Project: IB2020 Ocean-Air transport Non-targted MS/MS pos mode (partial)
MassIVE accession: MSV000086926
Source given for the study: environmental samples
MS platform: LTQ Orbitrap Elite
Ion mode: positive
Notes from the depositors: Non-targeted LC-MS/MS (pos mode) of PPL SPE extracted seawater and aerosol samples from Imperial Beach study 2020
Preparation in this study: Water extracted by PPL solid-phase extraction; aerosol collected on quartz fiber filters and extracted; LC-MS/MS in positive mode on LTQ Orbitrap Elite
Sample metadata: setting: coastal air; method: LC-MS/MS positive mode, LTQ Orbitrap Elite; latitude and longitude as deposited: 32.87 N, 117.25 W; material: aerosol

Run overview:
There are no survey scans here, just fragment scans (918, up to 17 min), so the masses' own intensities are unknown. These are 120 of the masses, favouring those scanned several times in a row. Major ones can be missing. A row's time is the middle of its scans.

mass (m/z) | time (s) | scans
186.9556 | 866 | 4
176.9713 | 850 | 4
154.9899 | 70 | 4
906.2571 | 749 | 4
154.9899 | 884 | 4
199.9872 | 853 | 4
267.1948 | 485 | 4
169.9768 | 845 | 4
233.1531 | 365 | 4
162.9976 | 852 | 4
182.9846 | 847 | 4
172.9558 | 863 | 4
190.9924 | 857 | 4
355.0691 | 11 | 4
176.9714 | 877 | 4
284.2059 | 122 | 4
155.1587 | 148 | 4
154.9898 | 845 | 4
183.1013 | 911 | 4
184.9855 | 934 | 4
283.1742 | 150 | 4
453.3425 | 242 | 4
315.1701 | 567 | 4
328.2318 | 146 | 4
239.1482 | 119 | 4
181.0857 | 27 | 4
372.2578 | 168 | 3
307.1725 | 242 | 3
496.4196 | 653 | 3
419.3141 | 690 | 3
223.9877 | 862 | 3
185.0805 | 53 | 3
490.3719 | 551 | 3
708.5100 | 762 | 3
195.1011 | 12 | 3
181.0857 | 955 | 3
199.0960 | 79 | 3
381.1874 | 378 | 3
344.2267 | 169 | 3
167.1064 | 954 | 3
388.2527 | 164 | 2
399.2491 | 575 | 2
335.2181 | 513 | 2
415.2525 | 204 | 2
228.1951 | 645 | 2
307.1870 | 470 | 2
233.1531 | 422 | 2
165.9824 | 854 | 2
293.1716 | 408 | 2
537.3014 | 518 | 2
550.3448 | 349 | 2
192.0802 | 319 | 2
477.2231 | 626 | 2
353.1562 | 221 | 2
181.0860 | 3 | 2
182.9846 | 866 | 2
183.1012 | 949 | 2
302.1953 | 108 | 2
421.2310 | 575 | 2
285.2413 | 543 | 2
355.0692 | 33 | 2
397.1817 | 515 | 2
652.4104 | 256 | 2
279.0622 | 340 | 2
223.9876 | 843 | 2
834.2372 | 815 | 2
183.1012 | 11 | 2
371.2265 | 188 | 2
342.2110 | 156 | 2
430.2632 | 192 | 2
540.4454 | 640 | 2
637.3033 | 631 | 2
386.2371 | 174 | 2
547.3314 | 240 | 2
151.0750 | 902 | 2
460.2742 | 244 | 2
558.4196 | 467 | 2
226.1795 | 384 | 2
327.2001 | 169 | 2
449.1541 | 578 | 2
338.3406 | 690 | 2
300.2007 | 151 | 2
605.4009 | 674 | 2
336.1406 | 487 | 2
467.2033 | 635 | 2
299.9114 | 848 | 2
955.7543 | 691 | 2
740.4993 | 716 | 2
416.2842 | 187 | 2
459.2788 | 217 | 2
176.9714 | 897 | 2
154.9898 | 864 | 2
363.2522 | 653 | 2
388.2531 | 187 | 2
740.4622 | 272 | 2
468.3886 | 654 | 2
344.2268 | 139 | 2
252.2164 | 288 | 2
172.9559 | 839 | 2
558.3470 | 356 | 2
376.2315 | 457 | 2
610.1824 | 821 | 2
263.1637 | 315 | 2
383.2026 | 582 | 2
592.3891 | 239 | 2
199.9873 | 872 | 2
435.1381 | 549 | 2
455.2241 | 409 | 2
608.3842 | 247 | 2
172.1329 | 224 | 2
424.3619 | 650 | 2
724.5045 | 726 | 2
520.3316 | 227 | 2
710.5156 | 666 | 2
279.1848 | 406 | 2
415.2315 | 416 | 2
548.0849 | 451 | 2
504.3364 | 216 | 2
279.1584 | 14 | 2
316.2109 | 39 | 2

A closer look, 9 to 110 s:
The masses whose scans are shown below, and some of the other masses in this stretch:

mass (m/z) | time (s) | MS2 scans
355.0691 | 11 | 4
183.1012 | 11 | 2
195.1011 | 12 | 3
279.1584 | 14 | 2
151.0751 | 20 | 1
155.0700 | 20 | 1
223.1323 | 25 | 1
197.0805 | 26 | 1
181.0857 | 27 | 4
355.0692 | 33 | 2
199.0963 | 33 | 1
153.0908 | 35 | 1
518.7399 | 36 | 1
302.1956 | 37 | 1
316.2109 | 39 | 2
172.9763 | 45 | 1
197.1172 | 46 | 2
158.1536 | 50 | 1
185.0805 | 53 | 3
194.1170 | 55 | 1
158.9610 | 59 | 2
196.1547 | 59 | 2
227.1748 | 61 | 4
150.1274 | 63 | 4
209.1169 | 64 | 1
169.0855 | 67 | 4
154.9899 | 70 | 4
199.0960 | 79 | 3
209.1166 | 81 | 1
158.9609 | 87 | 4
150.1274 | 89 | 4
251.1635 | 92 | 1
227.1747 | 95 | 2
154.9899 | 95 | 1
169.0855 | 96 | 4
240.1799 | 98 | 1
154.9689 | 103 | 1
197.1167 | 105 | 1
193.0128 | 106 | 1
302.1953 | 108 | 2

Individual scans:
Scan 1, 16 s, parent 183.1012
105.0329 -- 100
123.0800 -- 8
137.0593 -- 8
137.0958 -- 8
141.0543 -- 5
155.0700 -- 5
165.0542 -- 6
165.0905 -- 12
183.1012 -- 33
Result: Ion C10H15O3+, likely [M+H]+ of C10H14O3; structure open. (p = 0.95).
Peak assignments: 183.1012 C10H15O3+ precursor; 165.0905 C10H13O2+ (loss of H2O); 155.0700 C8H11O3+ (loss of C2H4); 141.0543 C7H9O3+ (loss of C3H6); 137.0958 C9H13O+ (loss of CH2O2); 137.0593 C8H9O2+ (loss of C2H6O); 123.0800 C8H11O+ (loss of C2H4O2); 105.0329 C7H5O+

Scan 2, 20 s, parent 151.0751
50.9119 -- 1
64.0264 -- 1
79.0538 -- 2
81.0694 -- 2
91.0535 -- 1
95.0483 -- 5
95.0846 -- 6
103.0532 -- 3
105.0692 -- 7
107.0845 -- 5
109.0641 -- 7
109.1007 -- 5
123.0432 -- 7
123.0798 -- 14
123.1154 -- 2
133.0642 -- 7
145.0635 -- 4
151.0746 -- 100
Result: Composition C9H11O2+; not identified further. (p = 1.00).
Peak assignments: 151.0746 C9H11O2+ precursor; 133.0642 C9H9O+ (loss of H2O); 123.0798 C8H11O+ (loss of CO); 123.0432 C7H7O2+ (loss of C2H4); 109.0641 C7H9O+ (loss of C2H2O); 107.0845 C8H11+ (loss of CO2); 105.0692 C8H9+ (loss of CH2O2); 103.0532 C8H7+ (loss of CH4O2); 95.0846 C7H11+ (loss of C2O2); 95.0483 C6H7O+ (loss of C3H4O); 91.0535 C7H7+ (loss of C2H4O2); 81.0694 C6H9+ (loss of C3H2O2); 79.0538 C6H7+ (loss of C3H4O2)

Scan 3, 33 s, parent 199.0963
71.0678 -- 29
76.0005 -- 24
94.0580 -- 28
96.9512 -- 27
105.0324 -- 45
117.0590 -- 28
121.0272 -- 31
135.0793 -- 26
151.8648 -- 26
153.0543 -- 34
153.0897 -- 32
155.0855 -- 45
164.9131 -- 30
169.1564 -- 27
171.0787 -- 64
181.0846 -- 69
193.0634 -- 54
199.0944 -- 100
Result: Ion formula probably C10H15O4+. This ion alone may not settle the call.

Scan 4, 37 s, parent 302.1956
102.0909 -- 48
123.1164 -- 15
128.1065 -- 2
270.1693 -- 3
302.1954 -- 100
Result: [M+H]+ of C15H27NO5; a weak lead is CC1(C)CC(OC(=O)CCC(=O)O)CC(C)(C)N1CCO or something close to it. (p = 0.52).
Structure candidates for C15H27NO5 [M+H]+, most likely first: 38% CC1(C)CC(OC(=O)CCC(=O)O)CC(C)(C)N1CCO; 5% CC1(C)CC(O)CC(C)(C)N1CCOC(=O)CCC(=O)O; 4% CCON1C(C)(C)CC(OC(=O)CCC(=O)O)CC1(C)C; 3% CC(O)N1C(C)(C)CC(OC(=O)CCC(=O)O)CC1(C)C; 50% something else
Peak assignments: 302.1954 C15H28NO5+ precursor; 270.1693 C14H24NO4+ (loss of CH4O); 128.1065 C7H14NO+; 123.1164 C9H15+; 102.0909 C5H12NO+

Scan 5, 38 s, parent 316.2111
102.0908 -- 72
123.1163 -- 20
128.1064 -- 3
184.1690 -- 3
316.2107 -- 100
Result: Ion C16H30NO5+, likely [M+H]+ of C16H29NO5; structure open. (p = 0.90). Likely class: Fatty Acyls.
Structure candidates for C16H29NO5 [M+H]+, most likely first: 6% COC(=O)CCC(=O)OCCN1C(C)(C)CC(O)CC1(C)C; 3% CC1(C)CC(OC(=O)CCCC(=O)O)CC(C)(C)N1CCO (in silico); 3% COC(=O)CCC(=O)OC1CC(C)(C)N(CCO)C(C)(C)C1 (in silico); 88% something else
Peak assignments: 316.2107 C16H30NO5+ precursor; 184.1690 C11H22NO+; 128.1064 C7H14NO+; 123.1163 C9H15+; 102.0908 C5H12NO+

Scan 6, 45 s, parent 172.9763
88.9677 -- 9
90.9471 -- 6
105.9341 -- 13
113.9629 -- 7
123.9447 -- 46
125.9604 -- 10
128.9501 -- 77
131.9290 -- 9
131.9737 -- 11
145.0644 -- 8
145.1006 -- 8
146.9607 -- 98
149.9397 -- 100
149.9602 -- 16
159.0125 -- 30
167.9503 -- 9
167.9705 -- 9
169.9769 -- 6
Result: Reads as inorganic or metal-containing ion. (p = 0.80)

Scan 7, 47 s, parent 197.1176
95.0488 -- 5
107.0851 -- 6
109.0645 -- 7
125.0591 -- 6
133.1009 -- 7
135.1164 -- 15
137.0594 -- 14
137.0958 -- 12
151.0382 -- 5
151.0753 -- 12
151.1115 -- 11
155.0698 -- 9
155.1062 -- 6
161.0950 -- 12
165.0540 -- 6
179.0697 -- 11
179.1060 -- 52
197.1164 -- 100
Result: Likely Loliolide, CC1(C)CC(O)CC2(C)OC(=O)C=C12 or a close isomer (C11H16O3, [M+H]+). (p = 0.81). Likely class: Benzofurans.
Structure candidates for C11H16O3 [M+H]+, most likely first: 42% Loliolide, CC1(C)CC(O)CC2(C)OC(=O)C=C12; 58% something else
Peak assignments: 197.1164 C11H17O3+ precursor; 179.1060 C11H15O2+ (loss of H2O); 161.0950 C11H13O+ (loss of 2 H2O); 155.1062 C9H15O2+ (loss of C2H2O); 155.0698 C8H11O3+ (loss of C3H6); 151.1115 C10H15O+ (loss of CH2O2); 151.0753 C9H11O2+ (loss of C2H6O); 137.0958 C9H13O+ (loss of C2H4O2); 137.0594 C8H9O2+ (loss of C3H8O); 135.1164 C10H15+ (loss of CH2O3); 133.1009 C10H13+ (loss of CH2O2 + H2O); 125.0591 C7H9O2+ (loss of C4H8O); 109.0645 C7H9O+ (loss of C4H8O2); 107.0851 C8H11+ (loss of C3H6O3); 95.0488 C6H7O+

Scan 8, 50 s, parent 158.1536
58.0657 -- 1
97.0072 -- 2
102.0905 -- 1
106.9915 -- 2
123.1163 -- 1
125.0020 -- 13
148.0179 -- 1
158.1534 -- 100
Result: Ion formula probably C9H20NO+.

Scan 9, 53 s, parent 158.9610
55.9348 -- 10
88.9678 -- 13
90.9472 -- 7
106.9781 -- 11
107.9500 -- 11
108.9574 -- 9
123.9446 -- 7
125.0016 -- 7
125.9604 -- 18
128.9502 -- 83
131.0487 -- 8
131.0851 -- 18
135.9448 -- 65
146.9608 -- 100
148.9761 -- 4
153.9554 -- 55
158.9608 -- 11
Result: Reads as inorganic or metal-containing ion. (p = 0.80)

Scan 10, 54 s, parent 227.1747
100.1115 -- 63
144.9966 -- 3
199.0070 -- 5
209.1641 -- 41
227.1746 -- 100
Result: Ion C12H23N2O2+, likely [M+H]+ of C12H22N2O2; structure open. (p = 0.82).
Structure candidates for C12H22N2O2 [M+H]+, most likely first: 37% 1,8-diazacyclotetradecane-2,7-dione, O=C1CCCCC(=O)NCCCCCCN1; 63% something else
Peak assignments: 227.1746 C12H23N2O2+ precursor; 209.1641 C12H21N2O+ (loss of H2O); 100.1115 C6H14N+

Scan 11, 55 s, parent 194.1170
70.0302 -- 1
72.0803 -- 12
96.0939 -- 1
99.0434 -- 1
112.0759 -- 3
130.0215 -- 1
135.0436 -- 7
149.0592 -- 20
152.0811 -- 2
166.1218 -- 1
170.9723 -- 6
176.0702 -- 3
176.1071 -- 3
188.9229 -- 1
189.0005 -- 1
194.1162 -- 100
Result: Ion C11H16NO2+, likely [M+H]+ of C11H15NO2; structure open. (p = 0.74).
Peak assignments: 194.1162 C11H16NO2+ precursor; 176.1071 C11H14NO+ (loss of H2O); 166.1218 C10H16NO+ (loss of CO); 149.0592 C9H9O2+ (loss of C2H7N); 135.0436 C8H7O2+ (loss of C3H9N); 112.0759 C6H10NO+ (loss of C5H6O); 99.0434 C5H7O2+ (loss of C6H9N); 72.0803 C4H10N+

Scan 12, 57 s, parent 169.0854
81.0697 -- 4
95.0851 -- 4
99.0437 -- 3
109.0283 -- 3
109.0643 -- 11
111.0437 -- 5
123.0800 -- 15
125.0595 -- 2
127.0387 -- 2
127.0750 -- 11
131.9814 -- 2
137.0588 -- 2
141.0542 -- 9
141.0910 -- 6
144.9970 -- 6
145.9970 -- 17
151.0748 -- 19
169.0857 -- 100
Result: Ion C9H13O3+, likely [M+H]+ of C9H12O3; structure open. (p = 0.79).
Peak assignments: 169.0857 C9H13O3+ precursor; 151.0748 C9H11O2+ (loss of H2O); 141.0910 C8H13O2+ (loss of CO); 141.0542 C7H9O3+ (loss of C2H4); 137.0588 C8H9O2+ (loss of CH4O); 127.0750 C7H11O2+ (loss of C2H2O); 127.0387 C6H7O3+ (loss of C3H6); 125.0595 C7H9O2+ (loss of C2H4O); 123.0800 C8H11O+ (loss of CH2O2); 111.0437 C6H7O2+ (loss of C3H6O); 109.0643 C7H9O+ (loss of C2H4O2); 109.0283 C6H5O2+ (loss of C3H8O); 99.0437 C5H7O2+ (loss of C4H6O); 95.0851 C7H11+ (loss of C2H2O3); 81.0697 C6H9+ (loss of C3H4O3)

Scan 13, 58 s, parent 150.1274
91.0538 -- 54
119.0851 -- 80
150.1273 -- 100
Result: Composition C10H16N+; not identified further. (p = 1.00).
Peak assignments: 150.1273 C10H16N+ precursor; 119.0851 C9H11+ (loss of CH5N); 91.0538 C7H7+ (loss of C3H9N)

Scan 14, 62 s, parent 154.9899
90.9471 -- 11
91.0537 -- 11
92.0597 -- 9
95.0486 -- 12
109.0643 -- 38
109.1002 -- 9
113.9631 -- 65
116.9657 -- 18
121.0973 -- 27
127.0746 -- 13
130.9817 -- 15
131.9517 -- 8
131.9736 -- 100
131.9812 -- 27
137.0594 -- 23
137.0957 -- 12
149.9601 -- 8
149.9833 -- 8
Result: Reads as inorganic or metal-containing ion. (p = 0.80)

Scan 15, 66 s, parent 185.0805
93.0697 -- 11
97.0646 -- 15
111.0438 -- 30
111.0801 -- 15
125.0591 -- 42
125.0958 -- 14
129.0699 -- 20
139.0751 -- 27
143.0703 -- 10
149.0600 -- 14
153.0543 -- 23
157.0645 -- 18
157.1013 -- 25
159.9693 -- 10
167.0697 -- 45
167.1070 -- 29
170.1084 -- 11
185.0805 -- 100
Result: Composition C9H13O4+; not identified further. (p = 0.99).
Peak assignments: 185.0805 C9H13O4+ precursor; 167.0697 C9H11O3+ (loss of H2O); 153.0543 C8H9O3+ (loss of CH4O); 149.0600 C9H9O2+ (loss of 2 H2O); 143.0703 C7H11O3+ (loss of C2H2O); 139.0751 C8H11O2+ (loss of CH2O2); 125.0591 C7H9O2+ (loss of C2H4O2); 111.0801 C7H11O+ (loss of C2H2O3); 111.0438 C6H7O2+ (loss of C3H6O2); 97.0646 C6H9O+ (loss of C3H4O3); 93.0697 C7H9+ (loss of C2H4O4)

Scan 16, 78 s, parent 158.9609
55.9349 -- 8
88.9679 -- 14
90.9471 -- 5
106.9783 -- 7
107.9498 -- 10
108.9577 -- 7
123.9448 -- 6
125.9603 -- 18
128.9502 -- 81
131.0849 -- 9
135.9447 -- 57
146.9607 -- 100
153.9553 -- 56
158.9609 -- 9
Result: Reads as inorganic or metal-containing ion. (p = 0.80)

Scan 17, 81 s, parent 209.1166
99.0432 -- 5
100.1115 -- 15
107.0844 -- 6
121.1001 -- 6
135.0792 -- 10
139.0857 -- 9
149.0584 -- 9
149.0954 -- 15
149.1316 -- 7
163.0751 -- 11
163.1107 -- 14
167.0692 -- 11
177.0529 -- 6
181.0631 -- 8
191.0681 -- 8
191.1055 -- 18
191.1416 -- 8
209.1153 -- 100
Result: Ion formula probably C12H17O3+. (p = 0.81).
Peak assignments: 209.1153 C12H17O3+ precursor; 191.1055 C12H15O2+ (loss of H2O); 167.0692 C9H11O3+ (loss of C3H6); 163.1107 C11H15O+ (loss of CH2O2); 163.0751 C10H11O2+ (loss of C2H6O); 149.0954 C10H13O+ (loss of C2H4O2); 149.0584 C9H9O2+ (loss of C3H8O); 135.0792 C9H11O+ (loss of C3H6O2); 121.1001 C9H13+ (loss of C3H4O3); 107.0844 C8H11+; 99.0432 C5H7O2+

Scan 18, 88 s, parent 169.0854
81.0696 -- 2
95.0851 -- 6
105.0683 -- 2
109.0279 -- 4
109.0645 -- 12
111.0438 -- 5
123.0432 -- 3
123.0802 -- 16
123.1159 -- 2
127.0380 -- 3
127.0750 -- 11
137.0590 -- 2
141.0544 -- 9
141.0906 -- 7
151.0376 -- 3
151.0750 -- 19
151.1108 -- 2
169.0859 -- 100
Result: Ion C9H13O3+, likely [M+H]+ of C9H12O3; structure open. (p = 0.82).
Structure candidates for C9H12O3 [M+H]+, most likely first: 11% 3-methyl-2-(3-oxobutyl)-2H-furan-5-one, CC(=O)CCC1OC(=O)C=C1C; 4% 3,5-dimethyl-5-(2-oxopropyl)furan-2-one, CC(=O)CC1(C)C=C(C)C(=O)O1; 3% 8-oxaspiro[4.5]decane-7,9-dione, O=C1CC2(CCCC2)CC(=O)O1; 82% something else
Peak assignments: 169.0859 C9H13O3+ precursor; 151.0750 C9H11O2+ (loss of H2O); 141.0906 C8H13O2+ (loss of CO); 141.0544 C7H9O3+ (loss of C2H4); 137.0590 C8H9O2+ (loss of CH4O); 127.0750 C7H11O2+ (loss of C2H2O); 127.0380 C6H7O3+ (loss of C3H6); 123.0802 C8H11O+ (loss of CH2O2); 123.0432 C7H7O2+ (loss of C2H6O); 111.0438 C6H7O2+ (loss of C3H6O); 109.0645 C7H9O+ (loss of C2H4O2); 109.0279 C6H5O2+ (loss of C3H8O); 95.0851 C7H11+ (loss of C2H2O3); 81.0696 C6H9+ (loss of C3H4O3)

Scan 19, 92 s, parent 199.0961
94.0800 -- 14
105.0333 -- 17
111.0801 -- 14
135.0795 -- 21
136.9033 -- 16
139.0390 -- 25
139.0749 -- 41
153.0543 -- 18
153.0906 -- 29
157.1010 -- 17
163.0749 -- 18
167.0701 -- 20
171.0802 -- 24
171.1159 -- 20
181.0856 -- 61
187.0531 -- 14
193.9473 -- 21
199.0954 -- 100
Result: Ion C10H15O4+, likely [M+H]+ of C10H14O4; structure open. (p = 0.89).
Peak assignments: 199.0954 C10H15O4+ precursor; 181.0856 C10H13O3+ (loss of H2O); 167.0701 C9H11O3+ (loss of CH4O); 163.0749 C10H11O2+ (loss of 2 H2O); 153.0906 C9H13O2+ (loss of CH2O2); 153.0543 C8H9O3+ (loss of C2H6O); 139.0749 C8H11O2+ (loss of C2H4O2); 139.0390 C7H7O3+ (loss of C3H8O); 135.0795 C9H11O+ (loss of CH2O2 + H2O); 111.0801 C7H11O+ (loss of C3H4O3); 105.0333 C7H5O+

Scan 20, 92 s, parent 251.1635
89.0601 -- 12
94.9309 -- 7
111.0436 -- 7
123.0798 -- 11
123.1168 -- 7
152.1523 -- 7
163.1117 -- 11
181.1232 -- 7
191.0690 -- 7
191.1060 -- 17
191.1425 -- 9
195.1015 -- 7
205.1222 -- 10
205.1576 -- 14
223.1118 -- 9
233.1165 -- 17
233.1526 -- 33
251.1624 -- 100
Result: Composition C15H23O3+; not identified further. (p = 1.00).
Peak assignments: 251.1624 C15H23O3+ precursor; 233.1526 C15H21O2+ (loss of H2O); 205.1576 C14H21O+ (loss of CH2O2); 205.1222 C13H17O2+ (loss of C2H6O); 195.1015 C11H15O3+ (loss of C4H8); 191.1425 C13H19O+ (loss of C2H4O2); 191.1060 C12H15O2+ (loss of C3H8O); 163.1117 C11H15O+ (loss of C4H8O2); 123.1168 C9H15+; 123.0798 C8H11O+; 111.0436 C6H7O2+

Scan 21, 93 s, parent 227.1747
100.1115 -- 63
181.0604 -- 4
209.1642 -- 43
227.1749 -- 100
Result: Ion C12H23N2O2+, likely [M+H]+ of C12H22N2O2; structure open. (p = 0.82).
Structure candidates for C12H22N2O2 [M+H]+, most likely first: 37% 1,8-diazacyclotetradecane-2,7-dione, O=C1CCCCC(=O)NCCCCCCN1; 63% something else
Peak assignments: 227.1749 C12H23N2O2+ precursor; 209.1642 C12H21N2O+ (loss of H2O); 100.1115 C6H14N+

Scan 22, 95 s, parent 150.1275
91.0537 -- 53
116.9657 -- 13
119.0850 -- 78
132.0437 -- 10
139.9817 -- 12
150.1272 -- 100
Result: Composition C10H16N+; not identified further. (p = 1.00). Likely class: Benzene and substituted derivatives.
Peak assignments: 150.1272 C10H16N+ precursor; 119.0850 C9H11+ (loss of CH5N); 91.0537 C7H7+ (loss of C3H9N)

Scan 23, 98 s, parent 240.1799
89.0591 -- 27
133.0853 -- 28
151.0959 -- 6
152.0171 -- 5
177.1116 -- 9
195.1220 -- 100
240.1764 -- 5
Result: [M+NH4]+ of C10H22O5, probably 3,6,9,12-Tetraoxatetradecan-1-ol, CCOCCOCCOCCOCCO. (p = 0.71). Likely class: Organooxygen compounds.
Structure candidates for C10H22O5 [M+NH4]+, most likely first: 71% 3,6,9,12-Tetraoxatetradecan-1-ol, CCOCCOCCOCCOCCO; 29% something else
Peak assignments: 195.1220 C8H19O5+ (loss of C2H7N); 177.1116 C8H17O4+; 151.0959 C6H15O4+ (loss of C4H11NO); 89.0591 C4H9O2+

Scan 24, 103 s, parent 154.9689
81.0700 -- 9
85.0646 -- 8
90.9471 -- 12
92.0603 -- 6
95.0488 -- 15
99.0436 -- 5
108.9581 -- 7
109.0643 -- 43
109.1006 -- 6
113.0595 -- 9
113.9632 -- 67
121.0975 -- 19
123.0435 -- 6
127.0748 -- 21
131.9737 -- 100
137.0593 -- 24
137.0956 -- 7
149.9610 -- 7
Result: Reads as inorganic or metal-containing ion. (p = 0.80)

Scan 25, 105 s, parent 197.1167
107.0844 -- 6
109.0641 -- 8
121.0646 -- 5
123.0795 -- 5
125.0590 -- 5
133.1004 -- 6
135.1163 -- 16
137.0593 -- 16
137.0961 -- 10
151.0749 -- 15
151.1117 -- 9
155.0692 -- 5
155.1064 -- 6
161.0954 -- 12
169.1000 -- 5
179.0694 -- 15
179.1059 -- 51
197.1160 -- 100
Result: Likely Loliolide, CC1(C)CC(O)CC2(C)OC(=O)C=C12 or a close isomer (C11H16O3, [M+H]+). (p = 0.78).
Structure candidates for C11H16O3 [M+H]+, most likely first: 42% Loliolide, CC1(C)CC(O)CC2(C)OC(=O)C=C12; 58% something else
Peak assignments: 197.1160 C11H17O3+ precursor; 179.1059 C11H15O2+ (loss of H2O); 161.0954 C11H13O+ (loss of 2 H2O); 155.1064 C9H15O2+ (loss of C2H2O); 155.0692 C8H11O3+ (loss of C3H6); 151.1117 C10H15O+ (loss of CH2O2); 151.0749 C9H11O2+ (loss of C2H6O); 137.0961 C9H13O+ (loss of C2H4O2); 137.0593 C8H9O2+ (loss of C3H8O); 135.1163 C10H15+ (loss of CH2O3); 133.1004 C10H13+ (loss of CH2O2 + H2O); 125.0590 C7H9O2+ (loss of C4H8O); 123.0795 C8H11O+ (loss of C3H6O2); 121.0646 C8H9O+ (loss of C3H8O2); 109.0641 C7H9O+ (loss of C4H8O2); 107.0844 C8H11+ (loss of C3H6O3)

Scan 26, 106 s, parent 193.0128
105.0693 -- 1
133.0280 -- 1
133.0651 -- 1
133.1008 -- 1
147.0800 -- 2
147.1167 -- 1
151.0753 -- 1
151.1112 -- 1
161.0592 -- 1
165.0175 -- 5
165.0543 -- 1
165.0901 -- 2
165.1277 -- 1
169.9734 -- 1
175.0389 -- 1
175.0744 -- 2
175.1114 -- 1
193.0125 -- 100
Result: Ion formula probably C9H5O5+. This scan alone may not settle the call.

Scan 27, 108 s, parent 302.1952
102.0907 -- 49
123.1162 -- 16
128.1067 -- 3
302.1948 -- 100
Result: Ion C15H28NO5+, likely [M+H]+ of C15H27NO5; structure open. (p = 0.96).
Structure candidates for C15H27NO5 [M+H]+, most likely first: 61% CC1(C)CC(OC(=O)CCC(=O)O)CC(C)(C)N1CCO; 5% CC1(C)CC(O)CC(C)(C)N1CCOC(=O)CCC(=O)O; 4% CCON1C(C)(C)CC(OC(=O)CCC(=O)O)CC1(C)C; 3% CC(O)N1C(C)(C)CC(OC(=O)CCC(=O)O)CC1(C)C; 27% something else
Peak assignments: 302.1948 C15H28NO5+ precursor; 128.1067 C7H14NO+; 123.1162 C9H15+; 102.0907 C5H12NO+

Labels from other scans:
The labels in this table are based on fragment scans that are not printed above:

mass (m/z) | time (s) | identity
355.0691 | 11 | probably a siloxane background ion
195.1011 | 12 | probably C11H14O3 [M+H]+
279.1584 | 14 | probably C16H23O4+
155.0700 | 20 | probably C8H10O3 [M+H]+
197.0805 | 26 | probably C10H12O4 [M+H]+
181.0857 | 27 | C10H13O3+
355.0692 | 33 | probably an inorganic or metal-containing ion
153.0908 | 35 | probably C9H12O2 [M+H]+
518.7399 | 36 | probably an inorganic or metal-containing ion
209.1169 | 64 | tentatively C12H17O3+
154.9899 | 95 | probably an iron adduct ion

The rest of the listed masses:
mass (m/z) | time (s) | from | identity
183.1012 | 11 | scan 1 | probably C10H14O3 [M+H]+
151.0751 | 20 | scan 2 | C9H11O2+
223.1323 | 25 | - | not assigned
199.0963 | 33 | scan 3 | tentatively C10H15O4+
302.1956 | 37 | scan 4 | tentatively CC1(C)CC(OC(=O)CCC(=O)O)CC(C)(C)N1CCO or an isomer, C15H27NO5 [M+H]+, usually a lab contaminant
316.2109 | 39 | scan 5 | probably C16H29NO5 [M+H]+
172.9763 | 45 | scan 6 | probably an inorganic or metal-containing ion
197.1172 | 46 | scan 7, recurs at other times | likely Loliolide or an isomer, C11H16O3 [M+H]+ (perhaps background, or a peak's tail)
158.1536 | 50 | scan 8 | tentatively C9H20NO+
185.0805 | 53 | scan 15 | C9H13O4+
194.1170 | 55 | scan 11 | probably C11H15NO2 [M+H]+
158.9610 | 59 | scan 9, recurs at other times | probably an inorganic or metal-containing ion (perhaps background, or a peak's tail)
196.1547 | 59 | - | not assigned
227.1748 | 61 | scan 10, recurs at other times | probably C12H22N2O2 [M+H]+ (perhaps background, or a peak's tail)
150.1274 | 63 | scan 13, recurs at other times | C10H16N+ (perhaps background, or a peak's tail)
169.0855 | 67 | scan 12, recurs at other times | probably C9H12O3 [M+H]+ (perhaps background, or a peak's tail)
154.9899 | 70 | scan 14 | probably an inorganic or metal-containing ion
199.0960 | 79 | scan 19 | probably C10H14O4 [M+H]+
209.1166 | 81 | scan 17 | tentatively C12H17O3+
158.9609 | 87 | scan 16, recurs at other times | probably an inorganic or metal-containing ion (perhaps background, or a peak's tail)
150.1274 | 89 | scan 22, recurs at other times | C10H16N+ (perhaps background, or a peak's tail)
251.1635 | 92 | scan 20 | C15H23O3+
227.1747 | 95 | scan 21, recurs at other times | probably C12H22N2O2 [M+H]+ (perhaps background, or a peak's tail)
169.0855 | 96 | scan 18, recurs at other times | probably C9H12O3 [M+H]+ (perhaps background, or a peak's tail)
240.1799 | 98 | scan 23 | likely 3,6,9,12-Tetraoxatetradecan-1-ol, C10H22O5 [M+NH4]+, usually a lab contaminant
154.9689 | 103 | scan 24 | probably an inorganic or metal-containing ion
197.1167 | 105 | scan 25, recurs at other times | likely Loliolide or an isomer, C11H16O3 [M+H]+ (perhaps background, or a peak's tail)
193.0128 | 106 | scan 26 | tentatively C9H5O5+
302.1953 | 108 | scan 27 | probably C15H27NO5 [M+H]+